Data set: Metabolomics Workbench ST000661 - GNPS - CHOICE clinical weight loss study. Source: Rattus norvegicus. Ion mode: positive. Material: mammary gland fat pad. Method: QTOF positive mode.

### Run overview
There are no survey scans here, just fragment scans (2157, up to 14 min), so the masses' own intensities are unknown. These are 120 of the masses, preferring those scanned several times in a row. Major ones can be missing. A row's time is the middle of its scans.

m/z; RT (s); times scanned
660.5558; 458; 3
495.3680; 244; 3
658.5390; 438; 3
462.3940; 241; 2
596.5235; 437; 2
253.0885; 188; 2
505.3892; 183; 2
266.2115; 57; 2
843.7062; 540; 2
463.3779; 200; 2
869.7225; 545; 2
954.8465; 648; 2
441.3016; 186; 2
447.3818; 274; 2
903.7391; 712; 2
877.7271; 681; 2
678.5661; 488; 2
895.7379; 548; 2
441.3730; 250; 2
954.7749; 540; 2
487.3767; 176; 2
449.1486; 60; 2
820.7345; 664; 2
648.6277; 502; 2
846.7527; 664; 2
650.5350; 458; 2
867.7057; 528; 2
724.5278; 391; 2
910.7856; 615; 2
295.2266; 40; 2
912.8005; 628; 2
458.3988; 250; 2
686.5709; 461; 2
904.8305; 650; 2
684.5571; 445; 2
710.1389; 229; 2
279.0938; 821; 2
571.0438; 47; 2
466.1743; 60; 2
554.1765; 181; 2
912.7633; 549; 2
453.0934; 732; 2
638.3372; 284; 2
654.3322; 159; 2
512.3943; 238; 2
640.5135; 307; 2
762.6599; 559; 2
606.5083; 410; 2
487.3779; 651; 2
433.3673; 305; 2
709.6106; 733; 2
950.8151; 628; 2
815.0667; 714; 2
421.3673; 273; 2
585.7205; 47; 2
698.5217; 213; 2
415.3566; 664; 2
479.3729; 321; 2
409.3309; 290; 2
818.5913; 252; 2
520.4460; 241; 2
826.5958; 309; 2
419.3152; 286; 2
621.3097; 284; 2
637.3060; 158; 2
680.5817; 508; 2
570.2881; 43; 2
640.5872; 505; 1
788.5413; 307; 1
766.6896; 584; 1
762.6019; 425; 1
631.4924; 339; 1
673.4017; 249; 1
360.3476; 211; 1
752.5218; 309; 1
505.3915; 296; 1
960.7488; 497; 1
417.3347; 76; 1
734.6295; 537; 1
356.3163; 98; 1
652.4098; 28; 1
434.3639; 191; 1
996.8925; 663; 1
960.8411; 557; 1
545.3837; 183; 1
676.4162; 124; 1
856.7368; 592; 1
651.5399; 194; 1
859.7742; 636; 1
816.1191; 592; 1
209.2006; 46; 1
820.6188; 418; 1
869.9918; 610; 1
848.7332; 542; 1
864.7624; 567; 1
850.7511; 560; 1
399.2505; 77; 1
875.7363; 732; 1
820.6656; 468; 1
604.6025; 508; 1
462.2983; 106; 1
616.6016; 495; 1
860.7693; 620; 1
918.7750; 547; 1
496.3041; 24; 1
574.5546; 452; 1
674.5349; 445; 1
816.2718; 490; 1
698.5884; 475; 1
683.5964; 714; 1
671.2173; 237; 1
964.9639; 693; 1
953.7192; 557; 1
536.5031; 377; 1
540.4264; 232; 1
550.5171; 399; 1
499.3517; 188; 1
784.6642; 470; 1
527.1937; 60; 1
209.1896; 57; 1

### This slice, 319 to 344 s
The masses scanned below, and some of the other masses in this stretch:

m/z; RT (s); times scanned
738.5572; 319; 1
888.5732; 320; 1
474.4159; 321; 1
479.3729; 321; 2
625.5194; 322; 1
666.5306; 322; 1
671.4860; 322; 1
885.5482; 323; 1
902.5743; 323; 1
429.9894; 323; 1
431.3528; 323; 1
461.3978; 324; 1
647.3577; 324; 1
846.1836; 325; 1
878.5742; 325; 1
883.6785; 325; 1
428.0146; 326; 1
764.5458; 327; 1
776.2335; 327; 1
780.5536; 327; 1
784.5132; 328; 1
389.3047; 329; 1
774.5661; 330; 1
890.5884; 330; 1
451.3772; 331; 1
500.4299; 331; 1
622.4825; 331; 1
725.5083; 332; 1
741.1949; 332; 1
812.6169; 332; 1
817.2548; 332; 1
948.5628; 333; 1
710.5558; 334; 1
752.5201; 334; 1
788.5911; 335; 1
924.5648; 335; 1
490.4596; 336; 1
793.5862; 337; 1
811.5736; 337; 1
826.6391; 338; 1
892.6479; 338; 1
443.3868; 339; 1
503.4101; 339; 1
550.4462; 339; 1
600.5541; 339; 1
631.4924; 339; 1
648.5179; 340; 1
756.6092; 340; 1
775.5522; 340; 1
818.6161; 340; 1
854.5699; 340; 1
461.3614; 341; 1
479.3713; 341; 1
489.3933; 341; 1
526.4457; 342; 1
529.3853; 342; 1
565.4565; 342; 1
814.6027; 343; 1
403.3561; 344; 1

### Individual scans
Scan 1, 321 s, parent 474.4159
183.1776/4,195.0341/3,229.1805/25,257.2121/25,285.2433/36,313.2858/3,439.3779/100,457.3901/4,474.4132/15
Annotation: DG 24:0, C27H52O5, [M+NH4]+; diacylglycerol by its class-specific fragments.
Assigned peaks:
229.1805 C13H25O3+
257.2121 C15H29O3+
285.2433 C17H33O3+
439.3779 C27H51O4+
474.4132 precursor

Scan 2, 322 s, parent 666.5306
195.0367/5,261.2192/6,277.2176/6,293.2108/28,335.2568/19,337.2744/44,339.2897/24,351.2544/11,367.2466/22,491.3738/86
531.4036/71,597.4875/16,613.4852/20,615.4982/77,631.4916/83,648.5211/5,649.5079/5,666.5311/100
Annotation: C39H72NO7+ fits the precursor's mass; [M+H]+ of C39H71NO7. Structure not assigned.
Assigned peaks:
277.2176 C18H29O2+
293.2108 C18H29O3+
335.2568 C21H35O3+
337.2744 C21H37O3+
339.2897 C21H39O3+
351.2544 C21H35O4+
367.2466 C21H35O5+
491.3738 C30H51O5+
613.4852 C39H65O5+
631.4916 C39H67O6+
648.5211 C39H70NO6+
649.5079 C39H69O7+
666.5311 precursor

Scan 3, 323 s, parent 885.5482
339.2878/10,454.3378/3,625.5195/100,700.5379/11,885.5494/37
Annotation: C47H82O13P+; most likely C47H81O13P as [M+H]+. No structure assigned. Estimated probability 1.00.
Assigned peaks:
339.2878 C21H39O3+
885.5494 precursor

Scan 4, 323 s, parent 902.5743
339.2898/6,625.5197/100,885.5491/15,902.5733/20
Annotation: Comes out with scan 3, and the two masses fit one molecule, C47H81O13P, as [M+H]+ there and [M+NH4]+ here. That would make the ion C47H85NO13P+.
Assigned peaks:
339.2898 C21H39O3+
885.5491 C47H82O13P+
902.5733 precursor

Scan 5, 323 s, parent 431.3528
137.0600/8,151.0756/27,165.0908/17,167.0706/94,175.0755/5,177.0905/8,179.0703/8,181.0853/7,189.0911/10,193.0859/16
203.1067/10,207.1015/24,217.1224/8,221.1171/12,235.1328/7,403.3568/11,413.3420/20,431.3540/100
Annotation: The ion is C28H47O3+. Estimated probability 0.99.
Assigned peaks:
137.0600 C8H9O2+
151.0756 C9H11O2+
165.0908 C10H13O2+
167.0706 C9H11O3+
175.0755 C11H11O2+
177.0905 C11H13O2+
179.0703 C10H11O3+
181.0853 C10H13O3+
189.0911 C12H13O2+
193.0859 C11H13O3+
203.1067 C13H15O2+
207.1015 C12H15O3+
217.1224 C14H17O2+
221.1171 C13H17O3+
235.1328 C14H19O3+
403.3568 C27H47O2+
413.3420 C28H45O2+
431.3540 precursor

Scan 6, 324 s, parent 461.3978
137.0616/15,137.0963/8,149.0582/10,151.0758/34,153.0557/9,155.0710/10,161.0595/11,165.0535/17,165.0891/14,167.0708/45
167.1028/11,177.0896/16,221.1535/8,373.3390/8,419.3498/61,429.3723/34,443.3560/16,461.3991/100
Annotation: Ion formula probably C30H53O3+. Estimated probability 0.60.
Assigned peaks:
137.0963 C9H13O+
151.0758 C9H11O2+
153.0557 C8H9O3+
155.0710 C8H11O3+
161.0595 C10H9O2+
167.0708 C9H11O3+
221.1535 C14H21O2+
419.3498 C27H47O3+
429.3723 C29H49O2+
461.3991 precursor

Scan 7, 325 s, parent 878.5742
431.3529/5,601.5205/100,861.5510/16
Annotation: Fragments are those of a phosphatidylinositol. Mass fits PI 36:3, C45H81O13P, as [M+NH4]+.
Assigned peaks:
431.3529 C28H47O3+
601.5205 C39H69O4+
861.5510 C45H82O13P+

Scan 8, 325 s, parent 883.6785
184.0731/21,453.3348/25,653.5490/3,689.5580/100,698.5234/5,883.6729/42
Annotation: The ion is C56H92NaO6+. Another ion of the same compound would help confirm this.

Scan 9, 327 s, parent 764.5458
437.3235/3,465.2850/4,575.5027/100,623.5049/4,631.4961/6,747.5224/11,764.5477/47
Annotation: Lipid: PG 34:2 (C40H75O10P, [M+NH4]+).
Assigned peaks:
575.5027 C37H67O4+
631.4961 C39H67O6+
747.5224 C40H76O10P+
764.5477 precursor

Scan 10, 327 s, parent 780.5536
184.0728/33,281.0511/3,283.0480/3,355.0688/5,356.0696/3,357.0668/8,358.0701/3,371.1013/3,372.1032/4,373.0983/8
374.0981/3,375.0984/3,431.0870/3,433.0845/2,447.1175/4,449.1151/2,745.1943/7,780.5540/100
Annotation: Level 3: PC 36:5 | C44H78NO8P | [M+H]+. Sum composition; the individual chains are not resolved.
Assigned peaks:
184.0728 C5H15NO4P+
375.0984 C19H20O6P+
780.5540 precursor

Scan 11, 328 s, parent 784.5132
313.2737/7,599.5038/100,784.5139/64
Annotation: Level 3: PS 36:4 | C42H74NO10P | [M+H]+.
Assigned peaks:
313.2737 C19H37O3+
599.5038 C39H67O4+
784.5139 precursor

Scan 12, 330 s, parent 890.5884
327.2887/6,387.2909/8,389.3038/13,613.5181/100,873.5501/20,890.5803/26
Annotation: C50H85NO10P+; most likely C50H81O10P as [M+NH4]+. No structure assigned. This scan alone may not settle the call. Estimated probability 0.86.
Assigned peaks:
327.2887 C20H39O3+
387.2909 C25H39O3+
389.3038 C25H41O3+
613.5181 C40H69O4+

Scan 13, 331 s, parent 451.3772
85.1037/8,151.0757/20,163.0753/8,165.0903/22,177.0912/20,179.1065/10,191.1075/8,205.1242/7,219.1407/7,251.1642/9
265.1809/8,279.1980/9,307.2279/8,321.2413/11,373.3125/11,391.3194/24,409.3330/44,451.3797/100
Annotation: Mass differences fit C3H6 to 409.3330. Formula candidates: C28H51O4+ 0.76. If right, neutral C28H50O4, [M+H]+. Assuming C28H51O4+: fragments: 409.3330 C25H45O4+, 391.3194 C25H43O3+, 373.3125 C25H41O2+, 321.2413 C20H33O3+, 307.2279 C19H31O3+, 265.1809 C16H25O3+, 251.1642 C15H23O3+, 191.1075 C12H15O2+, 179.1065 C11H15O2+, 177.0912 C11H13O2+, 165.0903 C10H13O2+, 163.0753 C10H11O2+, 151.0757 C9H11O2+. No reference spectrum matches.

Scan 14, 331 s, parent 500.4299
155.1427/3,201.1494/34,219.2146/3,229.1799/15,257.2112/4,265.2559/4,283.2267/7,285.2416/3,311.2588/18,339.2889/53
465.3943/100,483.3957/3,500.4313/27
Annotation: Level 3: DG 26:1 | C29H54O5 | [M+NH4]+. Sum composition; the individual chains are not resolved.
Assigned peaks:
201.1494 C11H21O3+
229.1799 C13H25O3+
257.2112 C15H29O3+
283.2267 C17H31O3+
311.2588 C19H35O3+
339.2889 C21H39O3+
465.3943 C29H53O4+
500.4313 precursor

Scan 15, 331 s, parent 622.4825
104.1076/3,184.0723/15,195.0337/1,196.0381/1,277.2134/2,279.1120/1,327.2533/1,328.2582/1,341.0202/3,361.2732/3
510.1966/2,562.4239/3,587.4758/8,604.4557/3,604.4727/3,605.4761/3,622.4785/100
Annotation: Tentatively the lipid PC O-25:0 (C33H68NO7P, [M+H]+). This scan alone may not settle the call. Estimated probability 0.66.
Assigned peaks:
104.1076 C5H14NO+
196.0381 C5H11NO5P+
327.2533 C19H35O4+
562.4239 C30H61NO6P+
604.4727 C33H67NO6P+
622.4785 precursor

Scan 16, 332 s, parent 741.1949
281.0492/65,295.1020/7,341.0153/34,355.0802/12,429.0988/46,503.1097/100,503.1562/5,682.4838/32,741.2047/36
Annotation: Likely siloxane background ion. Estimated probability 0.95.

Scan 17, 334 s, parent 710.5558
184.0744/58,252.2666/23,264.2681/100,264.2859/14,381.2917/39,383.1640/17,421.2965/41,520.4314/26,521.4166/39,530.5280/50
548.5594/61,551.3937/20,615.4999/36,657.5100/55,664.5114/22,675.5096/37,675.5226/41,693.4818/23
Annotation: The fragments point to hexosylceramide: HexCer 18:1;O2/17:2, C41H75NO8, [M+H]+.
Assigned peaks:
264.2681 C18H34N+
421.2965 C25H41O5+
530.5280 C36H68NO+
551.3937 C32H55O7+
615.4999 C39H67O5+
657.5100 C41H69O6+
664.5114 C39H70NO7+
675.5226 C41H71O7+

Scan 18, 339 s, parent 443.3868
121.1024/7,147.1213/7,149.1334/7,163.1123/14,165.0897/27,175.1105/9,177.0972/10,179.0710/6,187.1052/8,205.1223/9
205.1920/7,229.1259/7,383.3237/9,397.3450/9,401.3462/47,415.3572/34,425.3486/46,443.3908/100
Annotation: Ion formula probably C30H51O2+.

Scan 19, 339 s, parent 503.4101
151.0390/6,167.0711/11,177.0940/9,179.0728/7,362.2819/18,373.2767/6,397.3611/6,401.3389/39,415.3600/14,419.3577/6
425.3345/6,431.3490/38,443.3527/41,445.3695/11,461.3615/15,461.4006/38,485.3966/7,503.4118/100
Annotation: Ion formula probably C32H55O4+. Estimated probability 0.54.
Assigned peaks:
151.0390 C8H7O3+
167.0711 C9H11O3+
362.2819 C23H38O3+•
373.2767 C24H37O3+
415.3600 C28H47O2+
443.3527 C29H47O3+
445.3695 C29H49O3+
461.3615 C29H49O4+
461.4006 C30H53O3+
485.3966 C32H53O3+
503.4118 precursor

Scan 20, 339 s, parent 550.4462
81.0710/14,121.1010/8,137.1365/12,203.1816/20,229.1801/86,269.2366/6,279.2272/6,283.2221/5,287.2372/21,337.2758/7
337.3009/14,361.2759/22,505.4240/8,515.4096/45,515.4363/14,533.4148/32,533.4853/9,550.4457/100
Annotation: [M+NH4]+ of DG 10:0_20:4, C33H56O5 (rule-based lipid annotation).
Assigned peaks:
81.0710 C6H9+
121.1010 C9H13+
229.1801 C13H25O3+
287.2372 C20H31O+
337.2758 C21H37O3+
361.2759 C23H37O3+
505.4240 C32H57O4+
515.4096 C33H55O4+
515.4363 C33H57NO3+•
550.4457 precursor

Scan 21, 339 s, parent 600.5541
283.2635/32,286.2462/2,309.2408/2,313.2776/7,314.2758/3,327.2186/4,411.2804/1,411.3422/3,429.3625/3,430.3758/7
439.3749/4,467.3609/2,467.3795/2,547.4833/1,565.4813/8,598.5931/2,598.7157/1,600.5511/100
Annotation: Formula candidates: C36H74NO5+ 0.30. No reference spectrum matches.

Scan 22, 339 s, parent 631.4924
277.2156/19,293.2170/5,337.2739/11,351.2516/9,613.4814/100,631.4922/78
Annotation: Ion formula probably C39H67O6+.
Assigned peaks:
277.2156 C18H29O2+
337.2739 C21H37O3+
351.2516 C21H35O4+
613.4814 C39H65O5+
631.4922 precursor

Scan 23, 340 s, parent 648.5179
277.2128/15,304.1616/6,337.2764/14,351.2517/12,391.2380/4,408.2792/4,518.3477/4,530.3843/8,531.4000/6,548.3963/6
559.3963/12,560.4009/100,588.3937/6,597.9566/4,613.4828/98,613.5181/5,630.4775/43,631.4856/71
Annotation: Ion formula probably C39H70NO6+.

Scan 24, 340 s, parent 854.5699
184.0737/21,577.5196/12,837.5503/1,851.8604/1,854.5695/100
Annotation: Ion formula probably C50H81NO8P+. Estimated probability 0.82.
Assigned peaks:
184.0737 C5H15NO4P+
577.5196 C37H69O4+
854.5695 precursor

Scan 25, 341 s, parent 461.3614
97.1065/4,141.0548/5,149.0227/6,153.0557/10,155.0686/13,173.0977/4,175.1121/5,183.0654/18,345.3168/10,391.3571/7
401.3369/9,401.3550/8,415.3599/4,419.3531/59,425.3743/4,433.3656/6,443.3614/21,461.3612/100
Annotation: The ion is C29H49O4+. Another ion of the same compound would help confirm this. Estimated probability 0.94.
Assigned peaks:
141.0548 C7H9O3+
149.0227 C8H5O3+
153.0557 C8H9O3+
175.1121 C12H15O+
183.0654 C9H11O4+
345.3168 C24H41O+
391.3571 C26H47O2+
415.3599 C28H47O2+
419.3531 C27H47O3+
433.3656 C28H49O3+
461.3612 precursor

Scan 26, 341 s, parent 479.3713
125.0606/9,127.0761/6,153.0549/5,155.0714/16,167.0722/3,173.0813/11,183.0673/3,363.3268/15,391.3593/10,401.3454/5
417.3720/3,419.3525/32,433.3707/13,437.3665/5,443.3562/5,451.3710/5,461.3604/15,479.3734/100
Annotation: The ion is C29H51O5+. Estimated probability 0.99.
Assigned peaks:
125.0606 C7H9O2+
127.0761 C7H11O2+
153.0549 C8H9O3+
155.0714 C8H11O3+
173.0813 C8H13O4+
363.3268 C24H43O2+
391.3593 C26H47O2+
417.3720 C28H49O2+
419.3525 C27H47O3+
433.3707 C28H49O3+
461.3604 C29H49O4+
479.3734 precursor

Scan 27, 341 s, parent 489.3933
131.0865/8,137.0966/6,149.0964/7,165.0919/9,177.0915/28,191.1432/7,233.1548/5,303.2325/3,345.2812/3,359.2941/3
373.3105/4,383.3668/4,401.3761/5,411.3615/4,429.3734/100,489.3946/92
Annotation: The ion is C31H53O4+. Estimated probability 0.98.
Assigned peaks:
131.0865 C10H11+
137.0966 C9H13O+
149.0964 C10H13O+
165.0919 C10H13O2+
177.0915 C11H13O2+
191.1432 C13H19O+
233.1548 C15H21O2+
373.3105 C25H41O2+
383.3668 C28H47+
401.3761 C28H49O+
429.3734 C29H49O2+
489.3946 precursor

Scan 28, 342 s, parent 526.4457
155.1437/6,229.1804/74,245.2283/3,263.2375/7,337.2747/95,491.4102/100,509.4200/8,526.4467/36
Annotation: [M+NH4]+ of DG 10:0_18:2, C31H56O5 (rule-based lipid annotation). Double-bond positions are not determined.
Assigned peaks:
155.1437 C10H19O+
229.1804 C13H25O3+
263.2375 C18H31O+
337.2747 C21H37O3+
491.4102 C31H55O4+
509.4200 C31H57O5+
526.4467 precursor

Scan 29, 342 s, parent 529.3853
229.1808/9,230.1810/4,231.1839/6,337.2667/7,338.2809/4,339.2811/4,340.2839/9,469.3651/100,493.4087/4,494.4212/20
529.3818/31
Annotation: Ion formula probably C31H54NaO5+. Estimated probability 0.70.
Assigned peaks:
229.1808 C13H25O3+
469.3651 C29H50NaO3+
529.3818 precursor

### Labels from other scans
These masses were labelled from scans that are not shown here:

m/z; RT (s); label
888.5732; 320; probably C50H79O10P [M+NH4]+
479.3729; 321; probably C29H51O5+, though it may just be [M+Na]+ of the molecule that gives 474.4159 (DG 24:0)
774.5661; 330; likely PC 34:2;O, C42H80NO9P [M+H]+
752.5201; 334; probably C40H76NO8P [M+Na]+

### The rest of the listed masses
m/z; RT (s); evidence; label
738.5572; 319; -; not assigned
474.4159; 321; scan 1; DG 24:0, C27H52O5 [M+NH4]+
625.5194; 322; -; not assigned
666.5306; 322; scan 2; probably C39H71NO7 [M+H]+
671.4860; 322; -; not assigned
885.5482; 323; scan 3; probably C47H81O13P [M+H]+
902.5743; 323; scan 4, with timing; probably [M+NH4]+ of the molecule that gives 885.5482 (C47H81O13P)
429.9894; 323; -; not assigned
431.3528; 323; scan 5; C28H47O3+
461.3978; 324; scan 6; tentatively C30H53O3+
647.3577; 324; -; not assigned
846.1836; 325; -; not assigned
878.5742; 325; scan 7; PI 36:3, C45H81O13P [M+NH4]+
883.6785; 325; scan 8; probably C56H92NaO6+
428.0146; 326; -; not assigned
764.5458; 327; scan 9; PG 34:2 or its isomer BMP, C40H75O10P [M+NH4]+
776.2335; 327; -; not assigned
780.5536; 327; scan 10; PC 36:5, C44H78NO8P [M+H]+
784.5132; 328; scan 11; PS 36:4, C42H74NO10P [M+H]+
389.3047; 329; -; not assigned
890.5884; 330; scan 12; probably C50H81O10P [M+NH4]+
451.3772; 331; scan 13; not assigned
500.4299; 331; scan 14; DG 26:1, C29H54O5 [M+NH4]+
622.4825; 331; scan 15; tentatively PC O-25:0, C33H68NO7P [M+H]+
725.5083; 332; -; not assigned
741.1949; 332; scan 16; probably a siloxane background ion
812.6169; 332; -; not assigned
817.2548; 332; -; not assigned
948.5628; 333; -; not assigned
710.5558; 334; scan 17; HexCer 18:1;O2/17:2, C41H75NO8 [M+H]+
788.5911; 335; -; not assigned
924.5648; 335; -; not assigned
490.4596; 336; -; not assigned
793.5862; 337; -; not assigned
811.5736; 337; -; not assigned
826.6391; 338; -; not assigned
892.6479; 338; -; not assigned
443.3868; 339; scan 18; tentatively C30H51O2+
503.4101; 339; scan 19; tentatively C32H55O4+
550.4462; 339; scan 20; DG 10:0_20:4, C33H56O5 [M+NH4]+
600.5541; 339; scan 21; not assigned
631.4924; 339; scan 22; tentatively C39H67O6+
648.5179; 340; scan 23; tentatively C39H70NO6+
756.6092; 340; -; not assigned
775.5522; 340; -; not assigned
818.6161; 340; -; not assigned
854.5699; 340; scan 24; tentatively C50H81NO8P+
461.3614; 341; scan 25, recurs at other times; probably C29H49O4+ (perhaps background, or a peak's tail)
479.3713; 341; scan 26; C29H51O5+
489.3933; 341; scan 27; C31H53O4+
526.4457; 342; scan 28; DG 10:0_18:2, C31H56O5 [M+NH4]+
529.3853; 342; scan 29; tentatively C31H54NaO5+
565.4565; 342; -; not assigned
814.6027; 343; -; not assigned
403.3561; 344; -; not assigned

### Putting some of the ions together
- At 323 s, 2 masses probably come from one molecule, C47H81O13P: 885.5482 [M+H]+ and 902.5743 [M+NH4]+.